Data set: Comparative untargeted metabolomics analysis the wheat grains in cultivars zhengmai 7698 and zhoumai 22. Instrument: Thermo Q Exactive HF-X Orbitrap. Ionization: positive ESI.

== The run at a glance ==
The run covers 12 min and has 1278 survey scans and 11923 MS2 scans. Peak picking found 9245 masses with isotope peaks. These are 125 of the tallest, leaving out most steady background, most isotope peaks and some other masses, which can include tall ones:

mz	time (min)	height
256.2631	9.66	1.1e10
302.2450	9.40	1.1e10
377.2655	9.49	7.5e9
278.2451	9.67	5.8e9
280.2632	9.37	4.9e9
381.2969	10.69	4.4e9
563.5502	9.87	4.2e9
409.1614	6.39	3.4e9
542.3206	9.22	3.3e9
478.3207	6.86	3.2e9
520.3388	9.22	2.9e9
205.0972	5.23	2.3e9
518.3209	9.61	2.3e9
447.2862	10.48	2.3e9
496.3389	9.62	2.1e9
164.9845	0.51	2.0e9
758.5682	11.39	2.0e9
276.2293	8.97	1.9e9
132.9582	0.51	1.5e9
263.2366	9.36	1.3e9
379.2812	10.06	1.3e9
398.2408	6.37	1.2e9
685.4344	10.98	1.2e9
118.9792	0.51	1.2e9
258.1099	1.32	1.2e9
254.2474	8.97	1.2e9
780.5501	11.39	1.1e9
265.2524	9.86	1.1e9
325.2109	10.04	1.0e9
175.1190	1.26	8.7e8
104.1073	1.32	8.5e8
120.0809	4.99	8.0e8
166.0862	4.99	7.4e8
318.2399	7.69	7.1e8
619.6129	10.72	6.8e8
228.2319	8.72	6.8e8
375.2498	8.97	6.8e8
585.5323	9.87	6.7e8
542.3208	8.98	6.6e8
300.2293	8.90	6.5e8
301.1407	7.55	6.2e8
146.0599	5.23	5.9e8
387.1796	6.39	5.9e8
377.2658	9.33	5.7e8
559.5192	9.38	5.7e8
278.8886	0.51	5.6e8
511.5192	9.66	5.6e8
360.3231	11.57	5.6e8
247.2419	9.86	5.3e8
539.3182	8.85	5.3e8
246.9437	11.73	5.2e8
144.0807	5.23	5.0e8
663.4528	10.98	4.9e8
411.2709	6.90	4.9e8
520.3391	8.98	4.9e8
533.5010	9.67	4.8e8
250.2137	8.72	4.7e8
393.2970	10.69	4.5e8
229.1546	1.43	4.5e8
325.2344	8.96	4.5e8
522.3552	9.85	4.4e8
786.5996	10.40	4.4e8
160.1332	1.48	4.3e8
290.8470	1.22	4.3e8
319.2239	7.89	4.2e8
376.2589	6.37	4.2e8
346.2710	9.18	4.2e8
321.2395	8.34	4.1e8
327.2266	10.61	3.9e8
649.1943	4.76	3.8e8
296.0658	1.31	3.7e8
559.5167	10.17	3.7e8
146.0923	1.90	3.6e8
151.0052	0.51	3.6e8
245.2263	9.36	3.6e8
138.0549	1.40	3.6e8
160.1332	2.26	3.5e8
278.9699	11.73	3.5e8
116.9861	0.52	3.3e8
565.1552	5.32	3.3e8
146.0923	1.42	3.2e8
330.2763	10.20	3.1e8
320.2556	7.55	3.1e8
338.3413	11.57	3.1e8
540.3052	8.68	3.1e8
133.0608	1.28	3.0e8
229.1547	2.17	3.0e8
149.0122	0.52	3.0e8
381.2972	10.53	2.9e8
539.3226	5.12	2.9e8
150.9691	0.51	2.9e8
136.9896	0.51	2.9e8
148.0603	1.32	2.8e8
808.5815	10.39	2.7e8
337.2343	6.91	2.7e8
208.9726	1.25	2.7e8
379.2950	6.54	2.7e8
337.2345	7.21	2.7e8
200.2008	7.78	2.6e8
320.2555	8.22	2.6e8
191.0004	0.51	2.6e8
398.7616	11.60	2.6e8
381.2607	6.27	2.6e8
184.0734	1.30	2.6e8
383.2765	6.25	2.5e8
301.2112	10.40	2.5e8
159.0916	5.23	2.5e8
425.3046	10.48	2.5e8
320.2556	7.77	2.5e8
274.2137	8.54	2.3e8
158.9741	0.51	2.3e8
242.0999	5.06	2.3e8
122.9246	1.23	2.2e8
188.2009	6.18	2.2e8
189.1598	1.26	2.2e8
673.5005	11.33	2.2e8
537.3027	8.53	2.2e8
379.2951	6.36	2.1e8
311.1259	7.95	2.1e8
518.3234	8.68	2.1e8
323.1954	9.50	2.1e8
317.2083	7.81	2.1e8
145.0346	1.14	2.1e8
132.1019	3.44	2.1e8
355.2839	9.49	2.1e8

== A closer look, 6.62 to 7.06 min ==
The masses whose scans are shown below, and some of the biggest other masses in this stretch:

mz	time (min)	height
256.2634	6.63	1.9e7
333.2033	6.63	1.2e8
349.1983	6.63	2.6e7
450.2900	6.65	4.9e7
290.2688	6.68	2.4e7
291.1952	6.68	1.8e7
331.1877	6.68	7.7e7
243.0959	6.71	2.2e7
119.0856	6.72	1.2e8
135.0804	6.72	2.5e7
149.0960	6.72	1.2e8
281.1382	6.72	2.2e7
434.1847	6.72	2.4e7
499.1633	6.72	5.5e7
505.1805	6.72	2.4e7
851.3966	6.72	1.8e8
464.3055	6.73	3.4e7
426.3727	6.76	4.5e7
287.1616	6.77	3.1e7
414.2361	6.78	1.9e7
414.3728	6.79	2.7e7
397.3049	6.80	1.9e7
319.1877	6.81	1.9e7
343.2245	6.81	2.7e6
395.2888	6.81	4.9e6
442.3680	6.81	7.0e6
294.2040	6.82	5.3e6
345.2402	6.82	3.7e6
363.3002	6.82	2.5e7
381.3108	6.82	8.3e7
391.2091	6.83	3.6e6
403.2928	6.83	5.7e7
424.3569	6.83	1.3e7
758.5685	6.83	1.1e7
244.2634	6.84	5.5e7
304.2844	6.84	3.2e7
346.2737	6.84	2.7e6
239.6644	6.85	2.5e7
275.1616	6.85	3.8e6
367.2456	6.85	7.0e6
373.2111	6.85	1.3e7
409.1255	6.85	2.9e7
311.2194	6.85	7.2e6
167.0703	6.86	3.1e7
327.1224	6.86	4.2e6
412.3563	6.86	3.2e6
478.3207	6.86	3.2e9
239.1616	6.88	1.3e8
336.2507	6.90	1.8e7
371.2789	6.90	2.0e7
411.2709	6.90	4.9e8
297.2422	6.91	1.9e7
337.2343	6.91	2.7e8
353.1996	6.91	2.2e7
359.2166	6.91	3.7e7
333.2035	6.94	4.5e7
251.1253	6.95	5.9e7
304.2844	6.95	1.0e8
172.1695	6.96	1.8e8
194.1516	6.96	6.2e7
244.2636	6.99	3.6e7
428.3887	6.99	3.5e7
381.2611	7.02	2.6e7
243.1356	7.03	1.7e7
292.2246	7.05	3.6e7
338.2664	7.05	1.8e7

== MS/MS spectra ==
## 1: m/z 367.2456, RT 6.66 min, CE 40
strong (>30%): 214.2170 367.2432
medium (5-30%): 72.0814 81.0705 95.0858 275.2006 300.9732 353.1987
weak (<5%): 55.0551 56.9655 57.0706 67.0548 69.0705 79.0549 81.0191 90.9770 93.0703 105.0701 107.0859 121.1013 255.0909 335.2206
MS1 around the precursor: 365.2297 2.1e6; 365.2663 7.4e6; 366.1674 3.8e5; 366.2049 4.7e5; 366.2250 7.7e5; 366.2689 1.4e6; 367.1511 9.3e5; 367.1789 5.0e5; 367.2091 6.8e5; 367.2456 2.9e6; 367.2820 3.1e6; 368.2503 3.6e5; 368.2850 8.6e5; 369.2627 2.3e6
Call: Fragments with one fitting formula: 121.1013 C9H13+, 107.0859 C8H11+, 105.0701 C8H9+, 95.0858 C7H11+, 93.0703 C7H9+, 81.0705 C6H9+, 79.0549 C6H7+, 72.0814 C4H10N+, 69.0705 C5H9+, 67.0548 C5H7+, 57.0706 C4H9+, 55.0551 C4H7+. The spectrum may be mixed.

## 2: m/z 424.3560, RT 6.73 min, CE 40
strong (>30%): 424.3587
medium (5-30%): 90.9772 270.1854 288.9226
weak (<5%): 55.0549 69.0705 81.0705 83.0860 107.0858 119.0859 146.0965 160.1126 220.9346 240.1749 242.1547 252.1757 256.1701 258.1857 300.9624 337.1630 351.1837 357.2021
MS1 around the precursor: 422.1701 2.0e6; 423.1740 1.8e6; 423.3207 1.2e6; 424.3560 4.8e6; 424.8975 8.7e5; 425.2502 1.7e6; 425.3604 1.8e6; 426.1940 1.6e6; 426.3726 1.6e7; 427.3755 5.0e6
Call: Ion formula probably C29H46NO+. Another ion of the same compound would help confirm this.
Annotated peaks: 55.0549 = C4H7+ | 69.0705 = C5H9+ | 81.0705 = C6H9+ | 83.0860 = C6H11+ | 107.0858 = C8H11+ | 119.0859 = C9H11+ | 146.0965 = C10H12N+ | 160.1126 = C11H14N+ | 240.1749 = C17H22N+ | 242.1547 = C16H20NO+ | 252.1757 = C18H22N+ | 256.1701 = C17H22NO+ | 258.1857 = C17H24NO+ | 270.1854 = C18H24NO+ | 424.3587 = C29H46NO+ precursor

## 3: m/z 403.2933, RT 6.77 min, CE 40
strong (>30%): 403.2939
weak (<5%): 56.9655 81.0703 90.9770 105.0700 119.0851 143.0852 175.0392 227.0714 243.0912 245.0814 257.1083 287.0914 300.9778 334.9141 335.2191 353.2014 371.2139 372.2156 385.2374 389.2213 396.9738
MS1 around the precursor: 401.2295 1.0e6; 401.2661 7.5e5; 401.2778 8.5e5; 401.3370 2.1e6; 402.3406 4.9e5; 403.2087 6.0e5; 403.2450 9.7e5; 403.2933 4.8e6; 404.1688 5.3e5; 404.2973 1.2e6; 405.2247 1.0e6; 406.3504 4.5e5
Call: Composition C22H40N2NaO3+; not identified further. A better scan would help confirm this.

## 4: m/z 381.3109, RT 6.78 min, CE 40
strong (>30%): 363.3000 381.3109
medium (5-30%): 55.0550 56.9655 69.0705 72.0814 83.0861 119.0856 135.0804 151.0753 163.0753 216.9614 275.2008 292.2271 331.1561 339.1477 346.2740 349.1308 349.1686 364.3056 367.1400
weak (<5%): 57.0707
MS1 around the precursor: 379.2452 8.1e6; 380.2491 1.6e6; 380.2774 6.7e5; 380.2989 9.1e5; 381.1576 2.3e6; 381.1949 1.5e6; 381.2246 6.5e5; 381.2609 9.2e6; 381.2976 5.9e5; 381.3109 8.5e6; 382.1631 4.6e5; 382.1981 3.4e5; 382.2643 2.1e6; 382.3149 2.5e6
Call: Ion formula probably C22H41N2O3+. The spectrum may be mixed.
Annotated peaks: 55.0550 = C4H7+ | 57.0707 = C4H9+ | 69.0705 = C5H9+ | 72.0814 = C4H10N+ | 83.0861 = C6H11+ | 119.0856 = C9H11+ | 135.0804 = C9H11O+ | 151.0753 = C9H11O2+ | 163.0753 = C10H11O2+ | 292.2271 = C18H30NO2+ (C4H11NO lost) | 346.2740 = C22H36NO2+ (H2O + NH3 lost) | 363.3000 = C22H39N2O2+ (H2O lost) | 381.3109 = C22H41N2O3+ precursor

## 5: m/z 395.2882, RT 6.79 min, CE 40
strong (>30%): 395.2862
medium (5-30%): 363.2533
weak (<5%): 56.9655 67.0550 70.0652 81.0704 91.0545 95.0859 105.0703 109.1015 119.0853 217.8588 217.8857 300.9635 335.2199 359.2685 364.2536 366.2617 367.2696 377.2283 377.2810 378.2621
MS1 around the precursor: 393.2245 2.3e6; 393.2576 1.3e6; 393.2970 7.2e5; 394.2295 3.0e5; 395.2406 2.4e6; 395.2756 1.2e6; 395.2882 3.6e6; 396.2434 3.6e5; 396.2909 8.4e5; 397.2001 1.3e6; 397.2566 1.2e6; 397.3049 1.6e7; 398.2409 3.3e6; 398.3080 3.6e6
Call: Mass differences fit NH3 to 378.2621, 2 H2O to 359.2685. Fragments with one fitting formula: 119.0853 C9H11+, 109.1015 C8H13+, 105.0703 C8H9+, 95.0859 C7H11+, 91.0545 C7H7+, 81.0704 C6H9+, 70.0652 C4H8N+, 67.0550 C5H7+.

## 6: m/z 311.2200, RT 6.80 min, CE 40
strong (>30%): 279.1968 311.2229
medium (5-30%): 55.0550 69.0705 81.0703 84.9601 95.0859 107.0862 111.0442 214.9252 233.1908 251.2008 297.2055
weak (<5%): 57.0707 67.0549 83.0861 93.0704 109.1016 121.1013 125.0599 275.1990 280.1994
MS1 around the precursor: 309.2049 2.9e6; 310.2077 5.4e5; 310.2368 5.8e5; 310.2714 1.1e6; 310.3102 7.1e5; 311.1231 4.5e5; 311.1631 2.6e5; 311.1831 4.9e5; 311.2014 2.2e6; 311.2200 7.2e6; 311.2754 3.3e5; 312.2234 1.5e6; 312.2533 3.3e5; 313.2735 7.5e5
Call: Ion formula probably C18H31O4+.
Annotated peaks: 55.0550 = C4H7+ | 57.0707 = C4H9+ | 67.0549 = C5H7+ | 69.0705 = C5H9+ | 81.0703 = C6H9+ | 83.0861 = C6H11+ | 93.0704 = C7H9+ | 95.0859 = C7H11+ | 107.0862 = C8H11+ | 109.1016 = C8H13+ | 111.0442 = C6H7O2+ | 121.1013 = C9H13+ | 125.0599 = C7H9O2+ | 233.1908 = C16H25O+ (C2H6O3 lost) | 251.2008 = C16H27O2+ (C2H4O2 lost) | 279.1968 = C17H27O3+ (CH4O lost) | 297.2055 = C17H29O4+ (CH2 lost) | 311.2229 = C18H31O4+ precursor

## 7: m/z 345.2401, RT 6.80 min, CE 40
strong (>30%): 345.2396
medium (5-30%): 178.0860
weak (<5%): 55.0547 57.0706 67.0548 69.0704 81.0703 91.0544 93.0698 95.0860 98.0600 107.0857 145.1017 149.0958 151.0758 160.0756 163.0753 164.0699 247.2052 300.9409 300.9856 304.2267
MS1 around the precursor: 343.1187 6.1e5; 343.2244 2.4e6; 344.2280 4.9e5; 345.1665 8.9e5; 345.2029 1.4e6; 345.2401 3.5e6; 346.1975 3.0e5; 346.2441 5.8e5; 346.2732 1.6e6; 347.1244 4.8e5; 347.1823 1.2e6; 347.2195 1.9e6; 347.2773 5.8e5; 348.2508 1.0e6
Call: Ion formula probably C20H34NaO3+. Another ion of the same compound would help confirm this.
Annotated peaks: 55.0547 = C4H7+ | 57.0706 = C4H9+ | 67.0548 = C5H7+ | 69.0704 = C5H9+ | 81.0703 = C6H9+ | 91.0544 = C7H7+ | 93.0698 = C7H9+ | 95.0860 = C7H11+ | 107.0857 = C8H11+ | 145.1017 = C11H13+ | 149.0958 = C10H13O+ | 151.0758 = C9H11O2+ | 163.0753 = C10H11O2+ | 247.2052 = C17H27O+ (C3H7NaO2 lost) | 345.2396 = C20H34NaO3+ precursor

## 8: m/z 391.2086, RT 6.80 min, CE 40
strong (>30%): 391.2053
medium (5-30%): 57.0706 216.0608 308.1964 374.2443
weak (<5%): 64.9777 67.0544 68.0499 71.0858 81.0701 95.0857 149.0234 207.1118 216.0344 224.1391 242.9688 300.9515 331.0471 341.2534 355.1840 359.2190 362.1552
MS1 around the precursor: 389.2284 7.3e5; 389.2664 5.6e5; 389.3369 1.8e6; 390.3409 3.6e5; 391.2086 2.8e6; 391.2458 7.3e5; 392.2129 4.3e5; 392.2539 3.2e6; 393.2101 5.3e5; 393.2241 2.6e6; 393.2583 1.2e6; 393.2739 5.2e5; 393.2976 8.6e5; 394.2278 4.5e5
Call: Fragments with one fitting formula: 95.0857 C7H11+, 81.0701 C6H9+, 71.0858 C5H11+, 68.0499 C4H6N+, 67.0544 C5H7+, 57.0706 C4H9+.

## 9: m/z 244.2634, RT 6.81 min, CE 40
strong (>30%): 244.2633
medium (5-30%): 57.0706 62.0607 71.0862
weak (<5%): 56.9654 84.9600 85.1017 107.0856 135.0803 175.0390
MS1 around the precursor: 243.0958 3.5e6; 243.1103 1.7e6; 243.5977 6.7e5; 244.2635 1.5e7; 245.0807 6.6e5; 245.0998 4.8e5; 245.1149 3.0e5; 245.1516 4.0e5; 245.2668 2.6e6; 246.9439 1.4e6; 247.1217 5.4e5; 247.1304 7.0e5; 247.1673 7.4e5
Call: Composition C15H34NO+; not identified further.
Annotated peaks: 57.0706 = C4H9+ | 62.0607 = C2H8NO+ | 71.0862 = C5H11+ | 85.1017 = C6H13+ | 244.2633 = C15H34NO+ precursor

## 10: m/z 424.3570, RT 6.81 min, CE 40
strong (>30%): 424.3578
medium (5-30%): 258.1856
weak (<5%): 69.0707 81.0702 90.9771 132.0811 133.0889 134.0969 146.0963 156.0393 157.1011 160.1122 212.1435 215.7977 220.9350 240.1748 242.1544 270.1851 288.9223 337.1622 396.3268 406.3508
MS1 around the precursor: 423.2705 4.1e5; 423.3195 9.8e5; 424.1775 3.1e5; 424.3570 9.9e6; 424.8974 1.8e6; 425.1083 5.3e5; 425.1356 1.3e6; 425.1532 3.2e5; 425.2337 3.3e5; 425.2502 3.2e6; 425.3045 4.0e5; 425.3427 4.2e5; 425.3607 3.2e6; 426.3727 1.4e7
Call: Composition C29H46NO+; not identified further. Another ion of the same compound would help confirm this.
Annotated peaks: 69.0707 = C5H9+ | 81.0702 = C6H9+ | 132.0811 = C9H10N+ | 134.0969 = C9H12N+ | 146.0963 = C10H12N+ | 157.1011 = C12H13+ | 160.1122 = C11H14N+ | 212.1435 = C15H18N+ | 240.1748 = C17H22N+ | 242.1544 = C16H20NO+ | 258.1856 = C17H24NO+ | 270.1851 = C18H24NO+ | 396.3268 = C27H42NO+ (C2H4 lost) | 424.3578 = C29H46NO+ precursor

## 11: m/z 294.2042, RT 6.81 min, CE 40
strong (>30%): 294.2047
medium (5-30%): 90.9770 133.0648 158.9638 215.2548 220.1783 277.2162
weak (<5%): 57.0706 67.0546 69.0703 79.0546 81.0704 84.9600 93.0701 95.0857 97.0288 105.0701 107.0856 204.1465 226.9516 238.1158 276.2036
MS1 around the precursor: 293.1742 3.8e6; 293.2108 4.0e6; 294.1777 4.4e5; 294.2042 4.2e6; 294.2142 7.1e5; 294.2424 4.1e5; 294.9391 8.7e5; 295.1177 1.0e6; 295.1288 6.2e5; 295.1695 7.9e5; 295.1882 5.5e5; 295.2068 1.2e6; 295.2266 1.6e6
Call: Ion formula probably C15H29NNaO3+. Another ion of the same compound would help confirm this.

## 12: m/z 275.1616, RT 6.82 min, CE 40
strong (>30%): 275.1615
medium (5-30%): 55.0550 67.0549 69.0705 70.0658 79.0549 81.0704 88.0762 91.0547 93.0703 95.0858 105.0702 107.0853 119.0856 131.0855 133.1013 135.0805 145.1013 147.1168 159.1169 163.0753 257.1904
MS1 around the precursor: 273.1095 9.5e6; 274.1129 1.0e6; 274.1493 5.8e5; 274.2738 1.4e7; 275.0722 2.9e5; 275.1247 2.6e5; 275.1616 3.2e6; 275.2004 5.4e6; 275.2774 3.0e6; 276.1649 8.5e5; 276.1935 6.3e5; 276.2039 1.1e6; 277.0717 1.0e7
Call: Fragments with one fitting formula: 147.1168 C11H15+, 133.1013 C10H13+, 119.0856 C9H11+, 107.0853 C8H11+, 105.0702 C8H9+, 95.0858 C7H11+, 93.0703 C7H9+, 91.0547 C7H7+, 88.0762 C4H10NO+, 81.0704 C6H9+, 79.0549 C6H7+, 70.0658 C4H8N+, 69.0705 C5H9+, 67.0549 C5H7+, 55.0550 C4H7+. The spectrum may be mixed.

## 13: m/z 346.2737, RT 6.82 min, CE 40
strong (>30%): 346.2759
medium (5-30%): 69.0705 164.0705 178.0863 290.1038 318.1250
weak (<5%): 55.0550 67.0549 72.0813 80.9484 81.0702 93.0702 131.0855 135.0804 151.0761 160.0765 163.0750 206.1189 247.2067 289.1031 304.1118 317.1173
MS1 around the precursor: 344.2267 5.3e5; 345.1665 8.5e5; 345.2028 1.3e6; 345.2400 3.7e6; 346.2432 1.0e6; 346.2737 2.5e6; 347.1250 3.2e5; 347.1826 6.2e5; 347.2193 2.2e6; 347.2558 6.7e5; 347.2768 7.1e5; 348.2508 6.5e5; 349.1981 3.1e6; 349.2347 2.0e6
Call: Ion formula probably C22H36NO2+.
Annotated peaks: 55.0550 = C4H7+ | 67.0549 = C5H7+ | 69.0705 = C5H9+ | 72.0813 = C4H10N+ | 81.0702 = C6H9+ | 93.0702 = C7H9+ | 131.0855 = C10H11+ | 135.0804 = C9H11O+ | 151.0761 = C9H11O2+ | 160.0765 = C10H10NO+ | 163.0750 = C10H11O2+ | 164.0705 = C9H10NO2+ | 178.0863 = C10H12NO2+ | 206.1189 = C12H16NO2+ | 247.2067 = C17H27O+ (C5H9NO lost) | 346.2759 = C22H36NO2+ precursor

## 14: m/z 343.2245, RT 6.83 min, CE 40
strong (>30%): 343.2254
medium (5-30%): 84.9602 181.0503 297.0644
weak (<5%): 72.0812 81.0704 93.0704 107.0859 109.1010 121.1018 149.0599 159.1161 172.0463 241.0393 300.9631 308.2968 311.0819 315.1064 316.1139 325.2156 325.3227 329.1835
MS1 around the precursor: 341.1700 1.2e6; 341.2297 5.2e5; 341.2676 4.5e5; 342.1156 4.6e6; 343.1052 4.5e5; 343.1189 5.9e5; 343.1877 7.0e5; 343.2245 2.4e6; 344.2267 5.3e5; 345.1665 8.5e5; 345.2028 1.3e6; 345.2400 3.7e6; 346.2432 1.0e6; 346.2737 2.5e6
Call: Composition C20H32NaO3+; not identified further. Another ion of the same compound would help confirm this.

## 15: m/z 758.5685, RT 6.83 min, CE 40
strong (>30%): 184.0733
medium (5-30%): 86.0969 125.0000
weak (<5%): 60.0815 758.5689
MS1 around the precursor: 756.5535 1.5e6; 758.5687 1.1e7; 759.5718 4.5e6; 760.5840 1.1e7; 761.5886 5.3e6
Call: Fragments are those of a phosphatidylcholine. Mass fits PC 34:2, C42H80NO8P, as [M+H]+.
Annotated peaks: 86.0969 = C5H12N+ | 125.0000 = C2H6O4P+ | 184.0733 = C5H15NO4P+ | 758.5689 = C42H81NO8P+ precursor

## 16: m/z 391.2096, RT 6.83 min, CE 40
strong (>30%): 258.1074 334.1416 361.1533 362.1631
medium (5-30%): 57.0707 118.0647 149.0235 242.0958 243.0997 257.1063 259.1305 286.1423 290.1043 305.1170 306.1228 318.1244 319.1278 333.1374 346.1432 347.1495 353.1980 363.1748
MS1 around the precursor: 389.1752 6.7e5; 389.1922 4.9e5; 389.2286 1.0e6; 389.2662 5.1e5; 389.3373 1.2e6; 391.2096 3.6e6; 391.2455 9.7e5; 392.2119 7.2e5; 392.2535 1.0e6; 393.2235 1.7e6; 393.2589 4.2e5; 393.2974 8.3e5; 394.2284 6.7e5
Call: Fragments with one fitting formula: 118.0647 C8H8N+, 57.0707 C4H9+.

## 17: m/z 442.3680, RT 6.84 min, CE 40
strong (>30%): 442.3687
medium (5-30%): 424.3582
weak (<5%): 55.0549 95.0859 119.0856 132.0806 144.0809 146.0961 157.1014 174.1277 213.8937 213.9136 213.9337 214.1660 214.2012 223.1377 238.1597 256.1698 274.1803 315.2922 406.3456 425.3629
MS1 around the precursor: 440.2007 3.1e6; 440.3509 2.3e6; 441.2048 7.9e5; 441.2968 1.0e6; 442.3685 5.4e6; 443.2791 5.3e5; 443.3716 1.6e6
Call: Composition C29H48NO2+; not identified further.
Annotated peaks: 55.0549 = C4H7+ | 95.0859 = C7H11+ | 119.0856 = C9H11+ | 132.0806 = C9H10N+ | 144.0809 = C10H10N+ | 146.0961 = C10H12N+ | 157.1014 = C12H13+ | 174.1277 = C12H16N+ | 238.1597 = C17H20N+ | 256.1698 = C17H22NO+ | 274.1803 = C17H24NO2+ | 424.3582 = C29H46NO+ (H2O lost) | 442.3687 = C29H48NO2+ precursor

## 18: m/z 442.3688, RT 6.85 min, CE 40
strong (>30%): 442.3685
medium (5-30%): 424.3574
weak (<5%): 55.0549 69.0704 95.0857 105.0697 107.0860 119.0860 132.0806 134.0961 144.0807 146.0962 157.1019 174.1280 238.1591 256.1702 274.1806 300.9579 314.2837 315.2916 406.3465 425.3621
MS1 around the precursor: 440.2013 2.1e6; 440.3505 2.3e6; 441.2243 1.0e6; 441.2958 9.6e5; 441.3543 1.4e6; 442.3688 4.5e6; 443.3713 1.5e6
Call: Composition C29H48NO2+; not identified further.
Annotated peaks: 55.0549 = C4H7+ | 69.0704 = C5H9+ | 95.0857 = C7H11+ | 105.0697 = C8H9+ | 107.0860 = C8H11+ | 119.0860 = C9H11+ | 132.0806 = C9H10N+ | 134.0961 = C9H12N+ | 144.0807 = C10H10N+ | 146.0962 = C10H12N+ | 157.1019 = C12H13+ | 174.1280 = C12H16N+ | 238.1591 = C17H20N+ | 256.1702 = C17H22NO+ | 274.1806 = C17H24NO2+ | 314.2837 = C22H36N+ | 406.3465 = C29H44N+ (2 H2O lost) | 424.3574 = C29H46NO+ (H2O lost) | 442.3685 = C29H48NO2+ precursor

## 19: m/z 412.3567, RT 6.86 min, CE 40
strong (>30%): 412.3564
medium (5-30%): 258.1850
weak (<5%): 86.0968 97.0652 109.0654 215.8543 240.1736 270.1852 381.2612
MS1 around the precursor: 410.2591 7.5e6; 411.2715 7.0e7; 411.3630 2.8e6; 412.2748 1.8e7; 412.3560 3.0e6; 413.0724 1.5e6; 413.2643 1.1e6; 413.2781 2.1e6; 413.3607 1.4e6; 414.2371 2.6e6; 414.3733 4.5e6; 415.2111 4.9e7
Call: Ion formula probably C28H46NO+. Another ion of the same compound would help confirm this. The spectrum may be mixed.
Annotated peaks: 86.0968 = C5H12N+ | 97.0652 = C6H9O+ | 109.0654 = C7H9O+ | 258.1850 = C17H24NO+ | 270.1852 = C18H24NO+ | 412.3564 = C28H46NO+ precursor

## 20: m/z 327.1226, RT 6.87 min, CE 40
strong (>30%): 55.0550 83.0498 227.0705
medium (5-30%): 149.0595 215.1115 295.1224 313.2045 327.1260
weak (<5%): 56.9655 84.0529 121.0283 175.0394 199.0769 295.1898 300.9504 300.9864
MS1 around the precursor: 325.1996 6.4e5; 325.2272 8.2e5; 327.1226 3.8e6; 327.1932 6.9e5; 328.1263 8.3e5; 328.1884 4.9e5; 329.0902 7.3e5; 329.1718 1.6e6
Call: Composition C19H19O5+; not identified further. Likely class: Coumarins and derivatives.
Annotated peaks: 55.0550 = C4H7+ | 83.0498 = C5H7O+ | 149.0595 = C9H9O2+ | 175.0394 = C10H7O3+ | 227.0705 = C14H11O3+ | 327.1260 = C19H19O5+ precursor

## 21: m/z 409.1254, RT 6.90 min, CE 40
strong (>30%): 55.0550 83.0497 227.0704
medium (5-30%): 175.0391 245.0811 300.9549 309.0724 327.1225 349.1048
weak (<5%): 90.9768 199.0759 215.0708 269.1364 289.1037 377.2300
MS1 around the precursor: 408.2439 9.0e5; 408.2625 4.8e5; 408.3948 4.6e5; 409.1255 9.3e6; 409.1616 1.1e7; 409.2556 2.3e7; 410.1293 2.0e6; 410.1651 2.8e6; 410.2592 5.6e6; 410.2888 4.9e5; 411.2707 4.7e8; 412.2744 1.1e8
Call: C21H22NaO7+; most likely C21H22O7 as [M+Na]+. No structure assigned. Likely class: Coumarins and derivatives. The spectrum may be mixed.
Possible structures for C21H22O7 [M+Na]+ (probability): CC=C(C)C(=O)OC1C(OC(C)=O)c2c(ccc3ccc(=O)oc23)OC1(C)C, p=0.27 | Samidin, CC(=O)OC1c2c(ccc3ccc(=O)oc23)OC(C)(C)C1OC(=O)C=C(C)C, p=0.22 | CC=C(C)C(=O)OC1C(=O)Oc2c(ccc3c2C=CC(C)(C)O3)C1OC(C)=O, p=0.05 | Isosamidin, CC(=O)OC1C(OC(=O)C=C(C)C)c2c(ccc3ccc(=O)oc23)OC1(C)C, p=0.04 | something else, p=0.42
Annotated peaks: 55.0550 = C4H7+ | 83.0497 = C5H7O+ | 175.0391 = C10H7O3+ | 215.0708 = C13H11O3+ | 227.0704 = C14H11O3+ | 245.0811 = C14H13O4+ | 349.1048 = C19H18NaO5+ (C2H4O2 lost)

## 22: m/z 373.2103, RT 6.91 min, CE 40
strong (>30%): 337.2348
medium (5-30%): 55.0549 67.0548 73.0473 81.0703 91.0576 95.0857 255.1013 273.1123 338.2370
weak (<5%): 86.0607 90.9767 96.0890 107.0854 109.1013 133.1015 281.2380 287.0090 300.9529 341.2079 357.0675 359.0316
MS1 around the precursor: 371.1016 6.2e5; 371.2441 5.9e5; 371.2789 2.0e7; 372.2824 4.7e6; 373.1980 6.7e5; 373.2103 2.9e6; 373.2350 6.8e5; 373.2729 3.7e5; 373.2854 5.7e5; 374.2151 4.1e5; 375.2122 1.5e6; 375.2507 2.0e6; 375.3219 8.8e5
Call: Mass differences fit HCl to 337.2348. Fragments with one fitting formula: 95.0857 C7H11+, 81.0703 C6H9+, 67.0548 C5H7+, 55.0549 C4H7+.

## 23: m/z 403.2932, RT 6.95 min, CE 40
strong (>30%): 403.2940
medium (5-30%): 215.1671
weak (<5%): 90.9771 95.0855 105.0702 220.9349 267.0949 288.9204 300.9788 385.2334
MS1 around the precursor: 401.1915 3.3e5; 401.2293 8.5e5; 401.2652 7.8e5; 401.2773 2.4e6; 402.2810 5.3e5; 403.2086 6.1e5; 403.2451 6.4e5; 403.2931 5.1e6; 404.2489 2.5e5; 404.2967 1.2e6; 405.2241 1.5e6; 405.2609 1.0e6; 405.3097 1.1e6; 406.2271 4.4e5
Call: Comes out with scan 4, and the two masses fit one molecule, C22H40N2O3, as [M+H]+ there and [M+Na]+ here. Without that clue: Fragments with one fitting formula: 105.0702 C8H9+, 95.0855 C7H11+.

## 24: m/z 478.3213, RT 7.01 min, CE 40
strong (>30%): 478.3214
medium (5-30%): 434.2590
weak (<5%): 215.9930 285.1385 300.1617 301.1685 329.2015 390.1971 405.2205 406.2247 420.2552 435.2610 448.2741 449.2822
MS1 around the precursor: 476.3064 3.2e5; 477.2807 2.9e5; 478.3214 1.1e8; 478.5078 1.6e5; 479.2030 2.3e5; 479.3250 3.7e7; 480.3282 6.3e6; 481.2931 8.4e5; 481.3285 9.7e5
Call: [M+H]+ of C33H39N3; best candidate, uncertain: CCN=C1C=CC(=C(c2ccc(N(CC)CC)cc2)c2ccc(N(CC)CC)cc2)c2ccccc21. Likely class: Benzene and substituted derivatives.
Possible structures (probability): CCN=C1C=CC(=C(c2ccc(N(CC)CC)cc2)c2ccc(N(CC)CC)cc2)c2ccccc21 as [M+H]+, p=0.53 | cascade blue, CCNc1cc(C(=C2C=CC(=[N+](CC)CC)C=C2)c2ccc(N(CC)CC)cc2)cc2ccccc12 as [M]+, p=0.08 | CCN=C1C=C(c2ccc(N(CC)CC)cc2)C(=Cc2ccc(N(CC)CC)cc2)c2ccccc21 as [M+H]+, p=0.06 | something else, p=0.33
Annotated peaks: 285.1385 = C20H17N2+ | 329.2015 = C23H25N2+ | 434.2590 = C30H32N3+ (C3H8 lost) | 448.2741 = C31H34N3+ (C2H6 lost) | 449.2822 = C31H35N3+• | 478.3214 = C33H40N3+ precursor

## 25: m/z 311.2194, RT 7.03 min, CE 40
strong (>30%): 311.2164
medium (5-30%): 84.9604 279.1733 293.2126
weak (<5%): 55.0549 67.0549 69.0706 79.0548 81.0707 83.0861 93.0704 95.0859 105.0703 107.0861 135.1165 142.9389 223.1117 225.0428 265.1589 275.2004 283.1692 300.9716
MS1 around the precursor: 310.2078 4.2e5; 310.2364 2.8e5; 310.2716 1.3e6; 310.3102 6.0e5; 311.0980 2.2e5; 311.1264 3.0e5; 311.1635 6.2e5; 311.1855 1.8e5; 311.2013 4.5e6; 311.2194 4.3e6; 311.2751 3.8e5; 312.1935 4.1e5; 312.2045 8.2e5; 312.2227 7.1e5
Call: Fragments with one fitting formula: 135.1165 C10H15+, 107.0861 C8H11+, 105.0703 C8H9+, 95.0859 C7H11+, 93.0704 C7H9+, 83.0861 C6H11+, 81.0707 C6H9+, 79.0548 C6H7+, 69.0706 C5H9+, 67.0549 C5H7+, 55.0549 C4H7+. The spectrum may be mixed.

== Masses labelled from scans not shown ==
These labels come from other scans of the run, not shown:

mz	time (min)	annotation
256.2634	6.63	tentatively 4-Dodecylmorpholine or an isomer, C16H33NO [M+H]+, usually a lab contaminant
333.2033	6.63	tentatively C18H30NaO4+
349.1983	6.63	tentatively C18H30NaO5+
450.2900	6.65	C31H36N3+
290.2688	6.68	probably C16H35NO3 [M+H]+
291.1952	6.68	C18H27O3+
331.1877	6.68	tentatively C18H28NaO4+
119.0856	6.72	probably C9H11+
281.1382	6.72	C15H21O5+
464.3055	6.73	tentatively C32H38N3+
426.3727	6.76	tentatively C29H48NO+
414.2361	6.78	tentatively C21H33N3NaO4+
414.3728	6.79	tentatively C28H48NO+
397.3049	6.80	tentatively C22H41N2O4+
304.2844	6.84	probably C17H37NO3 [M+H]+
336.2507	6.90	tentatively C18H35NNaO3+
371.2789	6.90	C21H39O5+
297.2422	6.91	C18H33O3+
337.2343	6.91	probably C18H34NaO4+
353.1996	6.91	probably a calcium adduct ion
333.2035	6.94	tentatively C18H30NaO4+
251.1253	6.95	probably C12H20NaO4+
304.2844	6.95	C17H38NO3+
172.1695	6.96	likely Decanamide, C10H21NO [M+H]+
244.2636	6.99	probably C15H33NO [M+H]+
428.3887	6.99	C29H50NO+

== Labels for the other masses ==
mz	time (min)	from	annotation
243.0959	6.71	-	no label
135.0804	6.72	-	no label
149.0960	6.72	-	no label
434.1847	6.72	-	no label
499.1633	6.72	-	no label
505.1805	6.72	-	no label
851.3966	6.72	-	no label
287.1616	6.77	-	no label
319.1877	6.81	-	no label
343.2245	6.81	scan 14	probably C20H32NaO3+
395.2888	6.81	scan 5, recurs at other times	no label (perhaps background, or a peak's tail)
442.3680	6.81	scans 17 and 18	C29H48NO2+
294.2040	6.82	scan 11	tentatively C15H29NNaO3+
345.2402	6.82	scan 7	tentatively C20H34NaO3+
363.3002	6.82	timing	probably [M+H-H2O]+ of the molecule that gives 381.3108 (tentatively C22H40N2O3)
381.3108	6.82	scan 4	tentatively C22H41N2O3+ (the spectrum may be mixed), which with 403.2928 and 363.3002 fits [M+H]+ of C22H40N2O3
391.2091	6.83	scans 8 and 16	no label
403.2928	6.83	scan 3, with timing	probably [M+Na]+ of the molecule that gives 381.3108 (tentatively C22H40N2O3)
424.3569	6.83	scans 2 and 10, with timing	C29H46NO+, probably an in-source fragment of the molecule that gives 442.3680 (C29H48NO2+)
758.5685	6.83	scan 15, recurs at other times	PC 34:2, C42H80NO8P [M+H]+ (perhaps background, or a peak's tail)
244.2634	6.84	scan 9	C15H34NO+
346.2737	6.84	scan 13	tentatively C22H36NO2+
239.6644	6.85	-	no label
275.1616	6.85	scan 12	no label
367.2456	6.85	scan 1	no label
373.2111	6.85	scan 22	no label
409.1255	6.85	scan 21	probably C21H22O7 [M+Na]+ (the spectrum may be mixed)
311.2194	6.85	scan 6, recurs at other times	tentatively C18H31O4+ (perhaps background, or a peak's tail)
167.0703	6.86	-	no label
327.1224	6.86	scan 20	C19H19O5+
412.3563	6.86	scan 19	tentatively C28H46NO+ (the spectrum may be mixed)
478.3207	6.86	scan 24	tentatively CCN=C1C=CC(=C(c2ccc(N(CC)CC)cc2)c2ccc(N(CC)CC)cc2)c2ccccc21, C33H39N3 [M+H]+, usually a lab contaminant
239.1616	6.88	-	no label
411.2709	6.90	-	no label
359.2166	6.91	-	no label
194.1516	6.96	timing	probably [M+Na]+ of the molecule that gives 172.1695 (likely Decanamide)
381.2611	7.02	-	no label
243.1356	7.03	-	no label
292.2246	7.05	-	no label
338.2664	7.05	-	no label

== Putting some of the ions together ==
- At 6.82 min, 3 masses probably come from one molecule, C22H40N2O3: 381.3108 [M+H]+, 403.2928 [M+Na]+ and 363.3002 [M+H-H2O]+.
- At 6.96 min, 2 masses probably come from one molecule, likely Decanamide (C10H21NO): 172.1695 [M+H]+ and 194.1516 [M+Na]+.